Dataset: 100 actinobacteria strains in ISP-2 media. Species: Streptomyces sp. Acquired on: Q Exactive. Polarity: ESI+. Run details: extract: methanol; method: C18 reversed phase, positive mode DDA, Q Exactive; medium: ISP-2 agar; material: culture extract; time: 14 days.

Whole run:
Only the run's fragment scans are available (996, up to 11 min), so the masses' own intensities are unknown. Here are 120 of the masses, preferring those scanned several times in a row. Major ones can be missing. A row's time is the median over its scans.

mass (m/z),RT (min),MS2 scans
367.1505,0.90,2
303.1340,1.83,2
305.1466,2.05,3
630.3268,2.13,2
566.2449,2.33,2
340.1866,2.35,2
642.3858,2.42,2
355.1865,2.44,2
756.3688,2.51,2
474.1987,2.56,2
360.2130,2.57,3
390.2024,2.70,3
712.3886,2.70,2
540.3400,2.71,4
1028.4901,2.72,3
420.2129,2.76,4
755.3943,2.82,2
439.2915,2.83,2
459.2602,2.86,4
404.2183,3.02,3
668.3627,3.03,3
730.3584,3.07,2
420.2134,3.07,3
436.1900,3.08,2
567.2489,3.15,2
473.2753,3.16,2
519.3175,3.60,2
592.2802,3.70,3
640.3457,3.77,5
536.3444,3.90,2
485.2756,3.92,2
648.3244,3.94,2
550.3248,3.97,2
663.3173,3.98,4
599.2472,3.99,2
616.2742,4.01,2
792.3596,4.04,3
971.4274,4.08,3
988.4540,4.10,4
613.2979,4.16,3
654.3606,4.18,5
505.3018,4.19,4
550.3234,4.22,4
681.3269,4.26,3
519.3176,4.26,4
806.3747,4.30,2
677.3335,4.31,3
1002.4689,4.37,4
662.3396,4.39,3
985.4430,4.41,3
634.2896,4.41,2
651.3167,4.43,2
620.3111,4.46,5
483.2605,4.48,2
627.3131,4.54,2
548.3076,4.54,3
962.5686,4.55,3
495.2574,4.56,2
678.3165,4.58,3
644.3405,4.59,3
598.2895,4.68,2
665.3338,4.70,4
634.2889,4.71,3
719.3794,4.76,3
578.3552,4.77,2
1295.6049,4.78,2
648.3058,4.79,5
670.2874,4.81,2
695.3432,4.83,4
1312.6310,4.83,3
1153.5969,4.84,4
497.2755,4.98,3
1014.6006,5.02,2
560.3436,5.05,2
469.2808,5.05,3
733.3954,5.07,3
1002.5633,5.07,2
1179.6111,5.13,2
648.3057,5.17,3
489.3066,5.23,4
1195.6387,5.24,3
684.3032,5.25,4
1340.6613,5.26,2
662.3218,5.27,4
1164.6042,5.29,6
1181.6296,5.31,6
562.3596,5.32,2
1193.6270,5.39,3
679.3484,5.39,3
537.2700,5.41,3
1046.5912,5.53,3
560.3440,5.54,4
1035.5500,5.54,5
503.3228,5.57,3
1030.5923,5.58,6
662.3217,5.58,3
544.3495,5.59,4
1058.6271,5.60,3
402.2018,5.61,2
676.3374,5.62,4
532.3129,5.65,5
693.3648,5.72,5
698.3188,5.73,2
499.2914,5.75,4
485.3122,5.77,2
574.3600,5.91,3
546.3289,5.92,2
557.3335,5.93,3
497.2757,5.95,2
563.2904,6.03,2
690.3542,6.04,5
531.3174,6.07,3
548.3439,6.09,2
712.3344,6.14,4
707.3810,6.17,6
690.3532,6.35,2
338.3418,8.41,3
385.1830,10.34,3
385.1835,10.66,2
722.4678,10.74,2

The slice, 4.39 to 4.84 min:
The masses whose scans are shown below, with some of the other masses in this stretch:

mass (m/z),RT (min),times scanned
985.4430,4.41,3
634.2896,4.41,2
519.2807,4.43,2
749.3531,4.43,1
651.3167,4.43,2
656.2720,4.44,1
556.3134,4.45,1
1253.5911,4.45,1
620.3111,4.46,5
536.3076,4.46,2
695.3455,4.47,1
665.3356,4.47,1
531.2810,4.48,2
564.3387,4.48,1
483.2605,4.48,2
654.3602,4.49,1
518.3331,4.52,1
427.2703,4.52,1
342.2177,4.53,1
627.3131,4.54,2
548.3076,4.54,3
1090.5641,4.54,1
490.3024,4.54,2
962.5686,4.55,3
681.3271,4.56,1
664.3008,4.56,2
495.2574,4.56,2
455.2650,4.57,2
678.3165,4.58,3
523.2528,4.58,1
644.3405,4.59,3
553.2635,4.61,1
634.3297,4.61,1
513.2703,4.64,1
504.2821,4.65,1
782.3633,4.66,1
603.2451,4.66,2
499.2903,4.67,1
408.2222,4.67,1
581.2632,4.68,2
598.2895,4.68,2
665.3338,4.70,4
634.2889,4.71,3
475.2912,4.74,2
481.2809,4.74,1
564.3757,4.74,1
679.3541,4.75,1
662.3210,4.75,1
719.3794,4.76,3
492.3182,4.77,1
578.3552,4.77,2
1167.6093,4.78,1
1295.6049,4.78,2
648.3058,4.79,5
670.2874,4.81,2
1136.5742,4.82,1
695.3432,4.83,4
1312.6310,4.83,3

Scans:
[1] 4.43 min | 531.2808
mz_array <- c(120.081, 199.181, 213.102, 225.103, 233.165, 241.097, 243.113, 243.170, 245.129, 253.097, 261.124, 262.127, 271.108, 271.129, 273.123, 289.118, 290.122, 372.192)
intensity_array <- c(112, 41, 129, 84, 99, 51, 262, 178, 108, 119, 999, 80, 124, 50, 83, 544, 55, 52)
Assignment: Ion C27H39N4O7+, likely [M+H]+ of C27H38N4O7; structure open.
Peak assignments:
- 199.181 C11H23N2O+
- 213.102 C13H13N2O+
- 225.103 C14H13N2O+
- 233.165 C14H21N2O+
- 241.097 C14H13N2O2+
- 243.113 C14H15N2O2+
- 243.170 C12H23N2O3+
- 245.129 C14H17N2O2+
- 253.097 C15H13N2O2+
- 261.124 C14H17N2O3+
- 271.108 C15H15N2O3+
- 271.129 C12H19N2O5+
- 273.123 C15H17N2O3+
- 289.118 C15H17N2O4+
- 372.192 C20H26N3O4+

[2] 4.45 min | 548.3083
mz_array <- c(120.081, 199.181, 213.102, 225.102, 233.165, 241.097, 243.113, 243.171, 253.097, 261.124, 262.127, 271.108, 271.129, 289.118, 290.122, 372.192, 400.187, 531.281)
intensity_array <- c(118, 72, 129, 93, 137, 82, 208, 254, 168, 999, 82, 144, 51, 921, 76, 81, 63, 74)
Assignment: Comes out with scan 1, and the two masses fit one molecule, C27H38N4O7, as [M+H]+ there and [M+NH4]+ here. That would make the ion C27H42N5O7+.
Peak assignments:
- 199.181 C11H23N2O+
- 213.102 C13H13N2O+
- 225.102 C14H13N2O+
- 233.165 C14H21N2O+
- 241.097 C14H13N2O2+
- 243.113 C14H15N2O2+
- 243.171 C12H23N2O3+
- 253.097 C15H13N2O2+
- 261.124 C14H17N2O3+
- 271.108 C15H15N2O3+
- 271.129 C12H19N2O5+
- 289.118 C15H17N2O4+
- 372.192 C20H26N3O4+
- 400.187 C21H26N3O5+
- 531.281 C27H39N4O7+

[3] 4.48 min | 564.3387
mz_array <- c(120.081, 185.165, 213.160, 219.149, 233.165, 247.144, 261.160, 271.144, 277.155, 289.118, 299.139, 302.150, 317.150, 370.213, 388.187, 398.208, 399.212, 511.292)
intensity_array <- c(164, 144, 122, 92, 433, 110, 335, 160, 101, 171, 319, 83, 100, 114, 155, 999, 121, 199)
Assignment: Composition C28H46N5O7+; not identified further.
Peak assignments:
- 185.165 C10H21N2O+
- 213.160 C11H21N2O2+
- 219.149 C13H19N2O+
- 233.165 C14H21N2O+
- 247.144 C14H19N2O2+
- 261.160 C15H21N2O2+
- 271.144 C16H19N2O2+
- 277.155 C15H21N2O3+
- 289.118 C15H17N2O4+
- 299.139 C17H19N2O3+
- 302.150 C16H20N3O3+
- 317.150 C17H21N2O4+
- 370.213 C21H28N3O3+
- 388.187 C20H26N3O5+
- 398.208 C24H30O5+•
- 511.292 C28H39N4O5+

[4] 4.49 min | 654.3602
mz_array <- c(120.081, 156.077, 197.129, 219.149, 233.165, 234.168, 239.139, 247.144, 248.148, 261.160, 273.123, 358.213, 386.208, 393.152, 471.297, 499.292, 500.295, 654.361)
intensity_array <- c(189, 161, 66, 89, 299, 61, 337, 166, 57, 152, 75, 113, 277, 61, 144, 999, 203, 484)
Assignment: Ion C33H48N7O7+, likely [M+H]+ of C33H47N7O7; structure open.
Peak assignments:
- 156.077 C6H10N3O2+
- 197.129 C10H17N2O2+
- 219.149 C13H19N2O+
- 233.165 C14H21N2O+
- 239.139 C12H19N2O3+
- 247.144 C14H19N2O2+
- 261.160 C15H21N2O2+
- 273.123 C15H17N2O3+
- 358.213 C20H28N3O3+
- 393.152 C16H21N6O6+
- 471.297 C26H39N4O4+
- 499.292 C27H39N4O5+
- 654.361 C33H48N7O7+ (precursor)

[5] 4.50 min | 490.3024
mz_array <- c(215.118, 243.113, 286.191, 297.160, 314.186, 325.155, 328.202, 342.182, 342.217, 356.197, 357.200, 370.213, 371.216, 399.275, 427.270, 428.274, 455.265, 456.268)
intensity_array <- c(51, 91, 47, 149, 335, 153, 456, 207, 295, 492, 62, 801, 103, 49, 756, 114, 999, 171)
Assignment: Ion C25H40N5O5+, likely [M+NH4]+ of C25H36N4O5; structure open.
Peak assignments:
- 215.118 C13H15N2O+
- 243.113 C14H15N2O2+
- 286.191 C17H24N3O+
- 297.160 C18H21N2O2+
- 314.186 C18H24N3O2+
- 328.202 C19H26N3O2+
- 342.182 C19H24N3O3+
- 342.217 C20H28N3O2+
- 356.197 C20H26N3O3+
- 370.213 C21H28N3O3+
- 399.275 C23H35N4O2+
- 427.270 C24H35N4O3+
- 455.265 C25H35N4O4+

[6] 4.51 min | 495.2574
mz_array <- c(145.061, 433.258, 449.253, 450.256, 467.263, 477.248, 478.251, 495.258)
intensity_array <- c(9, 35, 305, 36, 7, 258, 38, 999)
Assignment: Comes out with scan 5, and the two masses fit one molecule, C25H36N4O5, as [M+NH4]+ there and [M+Na]+ here. So this ion is probably C25H36N4NaO5+.
Peak assignments:
- 433.258 C24H34N4NaO2+
- 449.253 C24H34N4NaO3+
- 477.248 C25H34N4NaO4+
- 495.258 C25H36N4NaO5+ (precursor)

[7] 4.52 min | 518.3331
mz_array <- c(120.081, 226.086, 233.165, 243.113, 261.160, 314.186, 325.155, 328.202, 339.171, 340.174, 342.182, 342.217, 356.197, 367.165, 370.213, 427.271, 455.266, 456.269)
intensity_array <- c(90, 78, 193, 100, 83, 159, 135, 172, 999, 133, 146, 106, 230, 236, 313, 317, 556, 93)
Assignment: Precursor loses C3H9NO2 to 427.271. No confident formula. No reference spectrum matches.

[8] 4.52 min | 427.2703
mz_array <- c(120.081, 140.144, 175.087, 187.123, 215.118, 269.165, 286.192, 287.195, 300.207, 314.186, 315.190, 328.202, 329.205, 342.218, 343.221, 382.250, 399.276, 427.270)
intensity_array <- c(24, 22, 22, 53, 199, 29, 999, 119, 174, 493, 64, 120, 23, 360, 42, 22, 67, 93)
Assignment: Ion C24H35N4O3+, likely [M+H]+ of C24H34N4O3; structure open. Likely class: Carboxylic acids and derivatives.
Peak assignments:
- 187.123 C12H15N2+
- 215.118 C13H15N2O+
- 286.192 C17H24N3O+
- 300.207 C18H26N3O+
- 314.186 C18H24N3O2+
- 328.202 C19H26N3O2+
- 342.218 C20H28N3O2+
- 399.276 C23H35N4O2+
- 427.270 C24H35N4O3+ (precursor)

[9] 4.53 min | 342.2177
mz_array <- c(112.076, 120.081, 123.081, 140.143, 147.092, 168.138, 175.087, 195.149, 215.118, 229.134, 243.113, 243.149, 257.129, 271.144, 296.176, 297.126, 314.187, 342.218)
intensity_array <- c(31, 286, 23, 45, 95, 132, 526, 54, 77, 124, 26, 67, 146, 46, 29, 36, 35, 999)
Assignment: Tentative formulas, best first: C20H28N3O2+ 0.67. If right, neutral C20H27N3O2, [M+H]+. If C20H28N3O2+: fragment formulas: 314.187 C18H24N3O2+, 296.176 C18H22N3O+, 271.144 C16H19N2O2+, 257.129 C15H17N2O2+, 243.149 C15H19N2O+, 243.113 C14H15N2O2+, 229.134 C14H17N2O+, 215.118 C13H15N2O+, 195.149 C11H19N2O+, 175.087 C10H11N2O+, 168.138 C10H18NO+, 147.092 C9H11N2+, 140.143 C9H18N+, 123.081 C8H11O+, 112.076 C6H10NO+. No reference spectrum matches.

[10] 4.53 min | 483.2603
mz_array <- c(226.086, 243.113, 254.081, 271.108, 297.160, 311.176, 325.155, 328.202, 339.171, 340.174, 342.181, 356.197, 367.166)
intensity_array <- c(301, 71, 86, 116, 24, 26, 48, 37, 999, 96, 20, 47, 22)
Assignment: Ion C26H35N4O5+, likely [M+H]+ of C26H34N4O5; structure open. Likely class: Carboxylic acids and derivatives.
Peak assignments:
- 226.086 C14H12NO2+
- 243.113 C14H15N2O2+
- 254.081 C15H12NO3+
- 271.108 C15H15N2O3+
- 325.155 C19H21N2O3+
- 339.171 C20H23N2O3+
- 356.197 C20H26N3O3+

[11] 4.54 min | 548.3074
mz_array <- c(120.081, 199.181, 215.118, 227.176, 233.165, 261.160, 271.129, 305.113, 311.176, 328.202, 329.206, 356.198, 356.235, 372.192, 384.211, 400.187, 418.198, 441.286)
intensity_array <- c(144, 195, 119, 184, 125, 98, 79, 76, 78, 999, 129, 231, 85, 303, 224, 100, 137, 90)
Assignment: Appears at about the same time as scan 1, and the two masses fit one molecule, C27H38N4O7, as [M+H]+ there and [M+NH4]+ here. So this ion is probably C27H42N5O7+.
Peak assignments:
- 199.181 C11H23N2O+
- 215.118 C13H15N2O+
- 227.176 C12H23N2O2+
- 233.165 C14H21N2O+
- 261.160 C15H21N2O2+
- 271.129 C12H19N2O5+
- 305.113 C15H17N2O5+
- 311.176 C19H23N2O2+
- 328.202 C19H26N3O2+
- 356.198 C20H26N3O3+
- 372.192 C20H26N3O4+
- 400.187 C21H26N3O5+
- 418.198 C21H28N3O6+

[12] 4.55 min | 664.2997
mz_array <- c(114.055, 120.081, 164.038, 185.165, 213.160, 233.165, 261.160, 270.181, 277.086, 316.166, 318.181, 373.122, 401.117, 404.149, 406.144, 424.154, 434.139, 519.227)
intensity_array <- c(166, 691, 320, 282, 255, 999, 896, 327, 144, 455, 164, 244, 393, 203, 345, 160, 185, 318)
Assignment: By mass alone: 114.055 C5H8NO2+. No confident formula. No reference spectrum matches.

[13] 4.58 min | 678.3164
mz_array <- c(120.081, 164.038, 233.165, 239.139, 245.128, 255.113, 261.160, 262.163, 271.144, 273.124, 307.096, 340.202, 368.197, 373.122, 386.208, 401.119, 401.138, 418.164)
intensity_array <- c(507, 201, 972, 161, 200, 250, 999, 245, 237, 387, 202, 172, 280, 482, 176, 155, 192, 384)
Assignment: No confident formula. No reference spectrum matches.

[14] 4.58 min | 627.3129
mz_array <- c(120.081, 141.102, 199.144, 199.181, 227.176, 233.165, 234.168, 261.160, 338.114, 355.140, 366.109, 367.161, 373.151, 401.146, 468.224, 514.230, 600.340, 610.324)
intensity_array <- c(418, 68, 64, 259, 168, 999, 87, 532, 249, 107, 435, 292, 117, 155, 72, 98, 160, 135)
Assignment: Ion C31H43N6O8+, likely [M+H]+ of C31H42N6O8; structure open.
Peak assignments:
- 141.102 C7H13N2O+
- 199.144 C10H19N2O2+
- 199.181 C11H23N2O+
- 227.176 C12H23N2O2+
- 233.165 C14H21N2O+
- 261.160 C15H21N2O2+
- 338.114 C18H16N3O4+
- 366.109 C19H16N3O5+
- 367.161 C16H23N4O6+
- 373.151 C18H21N4O5+
- 401.146 C19H21N4O6+
- 468.224 C24H30N5O5+
- 514.230 C25H32N5O7+

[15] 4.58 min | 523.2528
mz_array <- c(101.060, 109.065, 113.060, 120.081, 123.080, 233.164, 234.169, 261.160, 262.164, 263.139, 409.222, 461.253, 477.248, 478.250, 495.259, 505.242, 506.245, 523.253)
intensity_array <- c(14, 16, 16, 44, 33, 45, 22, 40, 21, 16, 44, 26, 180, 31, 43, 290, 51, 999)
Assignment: Best ion formula, uncertain: C26H36N4NaO6+. Another ion of the same compound would help confirm this.
Peak assignments:
- 101.060 C5H9O2+
- 109.065 C7H9O+
- 113.060 C6H9O2+
- 123.080 C8H11O+
- 233.164 C14H21N2O+
- 262.164 C12H24NO5+
- 263.139 C14H19N2O3+
- 461.253 C25H34N4NaO3+
- 477.248 C25H34N4NaO4+
- 495.259 C25H36N4NaO5+
- 505.242 C26H34N4NaO5+
- 523.253 C26H36N4NaO6+ (precursor)

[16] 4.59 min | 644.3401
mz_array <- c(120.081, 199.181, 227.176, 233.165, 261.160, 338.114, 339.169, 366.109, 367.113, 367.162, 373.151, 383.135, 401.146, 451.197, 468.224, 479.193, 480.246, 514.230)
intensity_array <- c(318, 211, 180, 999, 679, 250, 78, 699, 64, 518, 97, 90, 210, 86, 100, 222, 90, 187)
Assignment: Elutes with scan 14, and the two masses fit one molecule, C31H42N6O8, as [M+H]+ there and [M+NH4]+ here. The ion is then C31H46N7O8+.
Peak assignments:
- 199.181 C11H23N2O+
- 227.176 C12H23N2O2+
- 233.165 C14H21N2O+
- 261.160 C15H21N2O2+
- 366.109 C19H16N3O5+
- 367.162 C16H23N4O6+
- 373.151 C18H21N4O5+
- 383.135 C19H19N4O5+
- 401.146 C19H21N4O6+
- 451.197 C24H27N4O5+
- 468.224 C24H30N5O5+
- 479.193 C27H29NO7+•
- 480.246 C22H34N5O7+
- 514.230 C25H32N5O7+

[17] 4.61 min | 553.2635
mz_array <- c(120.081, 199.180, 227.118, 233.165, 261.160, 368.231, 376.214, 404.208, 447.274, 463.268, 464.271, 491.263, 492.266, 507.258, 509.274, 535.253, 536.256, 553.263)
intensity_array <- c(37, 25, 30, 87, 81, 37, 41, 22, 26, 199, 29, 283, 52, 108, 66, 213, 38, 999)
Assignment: Ion C27H38N4NaO7+, likely [M+Na]+ of C27H38N4O7; structure open.
Peak assignments:
- 199.180 C11H23N2O+
- 227.118 C14H15N2O+
- 233.165 C14H21N2O+
- 447.274 C25H36N4NaO2+
- 491.263 C26H36N4NaO4+
- 507.258 C26H36N4NaO5+
- 509.274 C26H38N4NaO5+
- 535.253 C27H36N4NaO6+
- 553.263 C27H38N4NaO7+ (precursor)

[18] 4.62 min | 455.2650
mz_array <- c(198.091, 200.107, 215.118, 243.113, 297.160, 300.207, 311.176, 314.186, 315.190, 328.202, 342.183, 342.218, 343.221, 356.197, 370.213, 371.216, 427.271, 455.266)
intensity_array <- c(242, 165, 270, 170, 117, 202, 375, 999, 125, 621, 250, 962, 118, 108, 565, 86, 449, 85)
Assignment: Comes out with scan 5, and the two masses fit one molecule, C25H36N4O5, as [M+NH4]+ there and [M+H-H2O]+ here. That would make the ion C25H35N4O4+.
Peak assignments:
- 198.091 C13H12NO+
- 200.107 C13H14NO+
- 215.118 C13H15N2O+
- 243.113 C14H15N2O2+
- 297.160 C18H21N2O2+
- 300.207 C18H26N3O+
- 311.176 C19H23N2O2+
- 314.186 C18H24N3O2+
- 328.202 C19H26N3O2+
- 342.218 C20H28N3O2+
- 356.197 C20H26N3O3+
- 370.213 C21H28N3O3+
- 427.271 C24H35N4O3+
- 455.266 C25H35N4O4+ (precursor)

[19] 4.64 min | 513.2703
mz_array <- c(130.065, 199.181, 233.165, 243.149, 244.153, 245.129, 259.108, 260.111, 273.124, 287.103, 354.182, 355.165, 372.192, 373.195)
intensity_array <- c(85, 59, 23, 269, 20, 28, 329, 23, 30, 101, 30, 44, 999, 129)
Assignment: Ion C27H37N4O6+, likely [M+H]+ of C27H36N4O6; structure open.
Peak assignments:
- 130.065 C9H8N+
- 199.181 C11H23N2O+
- 243.149 C15H19N2O+
- 259.108 C14H15N2O3+
- 287.103 C15H15N2O4+
- 355.165 C20H23N2O4+
- 372.192 C20H26N3O4+

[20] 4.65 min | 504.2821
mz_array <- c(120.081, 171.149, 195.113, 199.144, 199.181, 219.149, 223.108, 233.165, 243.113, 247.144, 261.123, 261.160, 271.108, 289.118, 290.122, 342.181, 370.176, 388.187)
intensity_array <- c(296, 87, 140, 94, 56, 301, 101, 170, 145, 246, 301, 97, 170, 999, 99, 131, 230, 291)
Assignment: Best ion formula, uncertain: C24H42NO10+. A better scan would help confirm this.

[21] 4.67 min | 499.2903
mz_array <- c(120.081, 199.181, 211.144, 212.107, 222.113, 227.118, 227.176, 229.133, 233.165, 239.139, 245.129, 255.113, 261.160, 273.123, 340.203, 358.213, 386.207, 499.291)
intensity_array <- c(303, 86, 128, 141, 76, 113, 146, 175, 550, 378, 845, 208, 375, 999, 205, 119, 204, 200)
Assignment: Ion C27H39N4O5+, likely [M+H]+ of C27H38N4O5; structure open. Likely class: Carboxylic acids and derivatives.
Peak assignments:
- 199.181 C11H23N2O+
- 211.144 C11H19N2O2+
- 212.107 C14H14NO+
- 222.113 C12H16NO3+
- 227.118 C14H15N2O+
- 227.176 C12H23N2O2+
- 229.133 C14H17N2O+
- 233.165 C14H21N2O+
- 239.139 C12H19N2O3+
- 245.129 C14H17N2O2+
- 255.113 C15H15N2O2+
- 261.160 C15H21N2O2+
- 273.123 C15H17N2O3+
- 340.203 C20H26N3O2+
- 358.213 C20H28N3O3+
- 386.207 C21H28N3O4+
- 499.291 C27H39N4O5+ (precursor)

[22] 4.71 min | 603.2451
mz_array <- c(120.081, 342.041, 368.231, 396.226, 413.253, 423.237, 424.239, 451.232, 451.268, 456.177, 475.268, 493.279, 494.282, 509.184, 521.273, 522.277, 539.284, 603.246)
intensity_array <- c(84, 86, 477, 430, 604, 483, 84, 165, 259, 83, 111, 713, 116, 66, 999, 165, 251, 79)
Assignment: Ion C27H40N4NaO8S+, likely [M+Na]+ of C27H40N4O8S; structure open. Likely class: Carboxylic acids and derivatives.
Candidates for C27H40N4O8S [M+Na]+, with the chance of each:
- CCC(C)C1N=C(O)C(Cc2ccccc2)N=C(O)C(C(CS(=O)(=O)O)C(C)=O)N=C(O)C(C(C)CC)N=C1O: 11%
- none of these: 89%
Peak assignments:
- 342.041 C15H13NNaO5S+
- 396.226 C21H31N3NaO3+
- 493.279 C26H38N4NaO4+
- 521.273 C27H38N4NaO5+
- 539.284 C27H40N4NaO6+
- 603.246 C27H40N4NaO8S+ (precursor)

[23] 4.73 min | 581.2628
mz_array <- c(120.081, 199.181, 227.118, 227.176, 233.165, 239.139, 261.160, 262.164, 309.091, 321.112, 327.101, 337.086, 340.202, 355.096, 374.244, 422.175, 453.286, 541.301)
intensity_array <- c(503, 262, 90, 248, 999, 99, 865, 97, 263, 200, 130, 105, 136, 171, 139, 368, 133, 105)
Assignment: Comes out with scan 22, and the two masses fit one molecule, C27H40N4O8S, as [M+Na]+ there and [M+H]+ here. Tentatively CCC(C)C1N=C(O)C(Cc2ccccc2)N=C(O)C(C(CS(=O)(=O)O)C(C)=O)N=C(O)C(C(C)CC)N=C1O or a related isomer (C27H40N4O8S, [M+H]+). Likely class: Carboxylic acids and derivatives.
Candidates for C27H40N4O8S [M+H]+, with the chance of each:
- CCC(C)C1N=C(O)C(Cc2ccccc2)N=C(O)C(C(CS(=O)(=O)O)C(C)=O)N=C(O)C(C(C)CC)N=C1O: 29%
- none of these: 71%
Peak assignments:
- 199.181 C11H23N2O+
- 227.176 C12H23N2O2+
- 233.165 C14H21N2O+
- 239.139 C12H19N2O3+
- 261.160 C15H21N2O2+
- 321.112 C12H21N2O6S+
- 327.101 C14H19N2O5S+
- 337.086 C15H17N2O5S+
- 340.202 C20H26N3O2+
- 355.096 C15H19N2O6S+
- 374.244 C21H32N3O3+
- 422.175 C20H28N3O5S+

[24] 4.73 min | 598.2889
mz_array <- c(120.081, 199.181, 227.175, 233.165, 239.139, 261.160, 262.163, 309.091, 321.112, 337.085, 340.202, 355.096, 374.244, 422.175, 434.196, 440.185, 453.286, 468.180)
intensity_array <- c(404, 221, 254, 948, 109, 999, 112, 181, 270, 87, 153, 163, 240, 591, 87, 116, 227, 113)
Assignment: Comes out with scan 23, and the two masses fit one molecule, C27H40N4O8S, as [M+H]+ there and [M+NH4]+ here. The ion is then C27H44N5O8S+.
Peak assignments:
- 199.181 C11H23N2O+
- 227.175 C12H23N2O2+
- 233.165 C14H21N2O+
- 239.139 C12H19N2O3+
- 261.160 C15H21N2O2+
- 337.085 C15H17N2O5S+
- 355.096 C15H19N2O6S+
- 374.244 C21H32N3O3+
- 422.175 C20H28N3O5S+
- 440.185 C20H30N3O6S+
- 468.180 C21H30N3O7S+

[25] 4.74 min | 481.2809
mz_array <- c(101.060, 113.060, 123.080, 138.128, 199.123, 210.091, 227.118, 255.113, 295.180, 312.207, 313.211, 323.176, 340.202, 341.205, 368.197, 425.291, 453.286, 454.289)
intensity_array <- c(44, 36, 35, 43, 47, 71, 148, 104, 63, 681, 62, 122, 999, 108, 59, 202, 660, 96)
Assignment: Composition C27H37N4O4+; not identified further. Another ion of the same compound would help confirm this.
Peak assignments:
- 101.060 C5H9O2+
- 138.128 C9H16N+
- 199.123 C13H15N2+
- 210.091 C14H12NO+
- 227.118 C14H15N2O+
- 255.113 C15H15N2O2+
- 295.180 C19H23N2O+
- 312.207 C19H26N3O+
- 323.176 C20H23N2O2+
- 340.202 C20H26N3O2+
- 368.197 C21H26N3O3+
- 425.291 C25H37N4O2+
- 453.286 C26H37N4O3+

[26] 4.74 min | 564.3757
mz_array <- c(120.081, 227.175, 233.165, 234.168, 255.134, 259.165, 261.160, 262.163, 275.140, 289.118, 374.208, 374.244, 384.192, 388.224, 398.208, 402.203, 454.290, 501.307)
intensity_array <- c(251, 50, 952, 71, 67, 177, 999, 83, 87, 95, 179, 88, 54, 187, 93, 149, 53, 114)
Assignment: No confident formula. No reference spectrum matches.

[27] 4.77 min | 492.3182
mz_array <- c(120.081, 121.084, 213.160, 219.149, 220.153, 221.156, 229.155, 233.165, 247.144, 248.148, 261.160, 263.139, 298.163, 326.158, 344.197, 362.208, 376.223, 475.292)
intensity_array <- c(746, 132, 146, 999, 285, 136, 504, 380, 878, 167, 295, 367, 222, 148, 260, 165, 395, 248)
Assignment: Best ion formula, uncertain: C25H42N5O5+.
Peak assignments:
- 213.160 C11H21N2O2+
- 219.149 C13H19N2O+
- 229.155 C11H21N2O3+
- 233.165 C14H21N2O+
- 247.144 C14H19N2O2+
- 261.160 C15H21N2O2+
- 263.139 C14H19N2O3+
- 326.158 C14H22N4O5+•
- 344.197 C19H26N3O3+
- 362.208 C19H28N3O4+
- 376.223 C20H30N3O4+
- 475.292 C25H39N4O5+

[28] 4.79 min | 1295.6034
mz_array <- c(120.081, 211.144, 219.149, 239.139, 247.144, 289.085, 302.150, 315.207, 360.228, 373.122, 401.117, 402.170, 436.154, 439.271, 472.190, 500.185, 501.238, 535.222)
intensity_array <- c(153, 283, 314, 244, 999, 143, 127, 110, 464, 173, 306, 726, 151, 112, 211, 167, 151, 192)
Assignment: Ion C62H91N10O16S2+, likely [2M+H]+ of C31H45N5O8S; structure open. Another ion of the same compound would help confirm this.
Peak assignments:
- 219.149 C13H19N2O+

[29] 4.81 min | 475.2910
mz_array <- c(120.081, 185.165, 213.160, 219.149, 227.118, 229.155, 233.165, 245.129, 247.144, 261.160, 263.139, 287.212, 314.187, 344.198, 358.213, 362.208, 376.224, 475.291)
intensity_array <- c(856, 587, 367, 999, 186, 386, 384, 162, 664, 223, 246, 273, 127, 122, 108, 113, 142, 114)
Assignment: Ion C25H39N4O5+, likely [M+H]+ of C25H38N4O5; structure open.
Peak assignments:
- 185.165 C10H21N2O+
- 213.160 C11H21N2O2+
- 219.149 C13H19N2O+
- 227.118 C14H15N2O+
- 229.155 C11H21N2O3+
- 233.165 C14H21N2O+
- 245.129 C14H17N2O2+
- 247.144 C14H19N2O2+
- 261.160 C15H21N2O2+
- 263.139 C14H19N2O3+
- 287.212 C18H27N2O+
- 314.187 C18H24N3O2+
- 344.198 C19H26N3O3+
- 358.213 C20H28N3O3+
- 362.208 C19H28N3O4+
- 376.224 C20H30N3O4+
- 475.291 C25H39N4O5+ (precursor)

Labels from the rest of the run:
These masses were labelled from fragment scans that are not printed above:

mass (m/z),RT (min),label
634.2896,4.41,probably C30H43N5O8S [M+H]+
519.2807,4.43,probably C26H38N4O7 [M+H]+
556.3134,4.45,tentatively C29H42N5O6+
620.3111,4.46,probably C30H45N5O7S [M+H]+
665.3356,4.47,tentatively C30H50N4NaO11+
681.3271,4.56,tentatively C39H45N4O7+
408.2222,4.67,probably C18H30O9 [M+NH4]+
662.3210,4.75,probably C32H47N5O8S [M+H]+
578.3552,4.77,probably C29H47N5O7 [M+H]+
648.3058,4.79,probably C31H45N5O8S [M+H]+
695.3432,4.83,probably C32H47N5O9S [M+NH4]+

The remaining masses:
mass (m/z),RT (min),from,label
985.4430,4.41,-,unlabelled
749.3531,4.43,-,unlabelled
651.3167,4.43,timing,probably [M+NH4]+ of the molecule that gives 634.2896 (C30H43N5O8S)
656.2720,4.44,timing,probably [M+Na]+ of the molecule that gives 634.2896 (C30H43N5O8S)
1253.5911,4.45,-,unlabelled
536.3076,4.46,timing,probably [M+NH4]+ of the molecule that gives 519.2807 (C26H38N4O7)
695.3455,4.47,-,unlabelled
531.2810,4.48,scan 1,probably C27H38N4O7 [M+H]+
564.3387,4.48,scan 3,C28H46N5O7+
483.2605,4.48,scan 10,probably C26H34N4O5 [M+H]+
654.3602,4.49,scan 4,probably C33H47N7O7 [M+H]+
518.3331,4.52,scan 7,unlabelled
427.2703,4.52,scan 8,probably C24H34N4O3 [M+H]+
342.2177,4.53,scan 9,unlabelled
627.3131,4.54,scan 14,probably C31H42N6O8 [M+H]+
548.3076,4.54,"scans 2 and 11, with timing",probably [M+NH4]+ of the molecule that gives 531.2810 (C27H38N4O7)
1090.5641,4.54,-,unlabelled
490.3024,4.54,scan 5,probably C25H36N4O5 [M+NH4]+
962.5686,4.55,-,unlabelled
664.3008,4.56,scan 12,unlabelled
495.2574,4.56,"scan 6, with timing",probably [M+Na]+ of the molecule that gives 490.3024 (C25H36N4O5)
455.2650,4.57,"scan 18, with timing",probably [M+H-H2O]+ of the molecule that gives 490.3024 (C25H36N4O5)
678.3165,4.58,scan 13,unlabelled
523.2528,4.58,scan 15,tentatively C26H36N4NaO6+
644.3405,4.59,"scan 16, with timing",probably [M+NH4]+ of the molecule that gives 627.3131 (C31H42N6O8)
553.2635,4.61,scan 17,probably C27H38N4O7 [M+Na]+
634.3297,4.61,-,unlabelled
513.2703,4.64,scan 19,probably C27H36N4O6 [M+H]+
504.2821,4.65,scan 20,tentatively C24H42NO10+
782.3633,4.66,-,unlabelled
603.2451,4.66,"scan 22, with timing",probably [M+Na]+ of the molecule that gives 581.2632 (C27H40N4O8S)
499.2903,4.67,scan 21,probably C27H38N4O5 [M+H]+
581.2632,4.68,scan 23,"tentatively CCC(C)C1N=C(O)C(Cc2ccccc2)N=C(O)C(C(CS(=O)(=O)O)C(C)=O)N=C(O)C(C(C)CC)N=C1O or an isomer, C27H40N4O8S [M+H]+"
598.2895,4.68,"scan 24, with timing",probably [M+NH4]+ of the molecule that gives 581.2632 (C27H40N4O8S)
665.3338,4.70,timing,probably [M+NH4]+ of the molecule that gives 1295.6049 (C31H45N5O8S)
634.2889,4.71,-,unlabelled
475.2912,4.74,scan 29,probably C25H38N4O5 [M+H]+
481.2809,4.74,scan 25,probably C27H37N4O4+
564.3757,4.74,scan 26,unlabelled
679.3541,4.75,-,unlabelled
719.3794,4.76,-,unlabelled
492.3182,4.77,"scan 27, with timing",probably [M+NH4]+ of the molecule that gives 475.2912 (C25H38N4O5)
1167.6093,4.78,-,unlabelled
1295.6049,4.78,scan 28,probably C31H45N5O8S [2M+H]+
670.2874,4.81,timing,probably [M+Na]+ of the molecule that gives 648.3058 (C31H45N5O8S)
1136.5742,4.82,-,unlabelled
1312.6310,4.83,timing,probably [2M+NH4]+ of the molecule that gives 648.3058 (C31H45N5O8S)

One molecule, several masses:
- At 4.41 min, 3 masses probably come from one molecule, C30H43N5O8S: 634.2896 [M+H]+, 656.2720 [M+Na]+ and 651.3167 [M+NH4]+.
- At 4.43 min, 2 masses probably come from one molecule, C26H38N4O7: 519.2807 [M+H]+ and 536.3076 [M+NH4]+.
- At 4.48 min, 2 masses probably come from one molecule, C27H38N4O7: 531.2810 [M+H]+ and 548.3076 [M+NH4]+.
- At 4.54 min, 2 masses probably come from one molecule, C31H42N6O8: 627.3131 [M+H]+ and 644.3405 [M+NH4]+.
- At 4.54 min, 3 masses probably come from one molecule, C25H36N4O5: 490.3024 [M+NH4]+, 495.2574 [M+Na]+ and 455.2650 [M+H-H2O]+.
- At 4.68 min, 3 masses probably come from one molecule, tentatively CCC(C)C1N=C(O)C(Cc2ccccc2)N=C(O)C(C(CS(=O)(=O)O)C(C)=O)N=C(O)C(C(C)CC)N=C1O or an isomer (C27H40N4O8S): 581.2632 [M+H]+, 603.2451 [M+Na]+ and 598.2895 [M+NH4]+.
- At 4.74 min, 2 masses probably come from one molecule, C25H38N4O5: 475.2912 [M+H]+ and 492.3182 [M+NH4]+.
- At 4.78 min, 2 masses probably come from one molecule, C31H45N5O8S: 1295.6049 [2M+H]+ and 665.3338 [M+NH4]+.
- At 4.79 min, 3 masses probably come from one molecule, C31H45N5O8S: 648.3058 [M+H]+, 670.2874 [M+Na]+ and 1312.6310 [2M+NH4]+.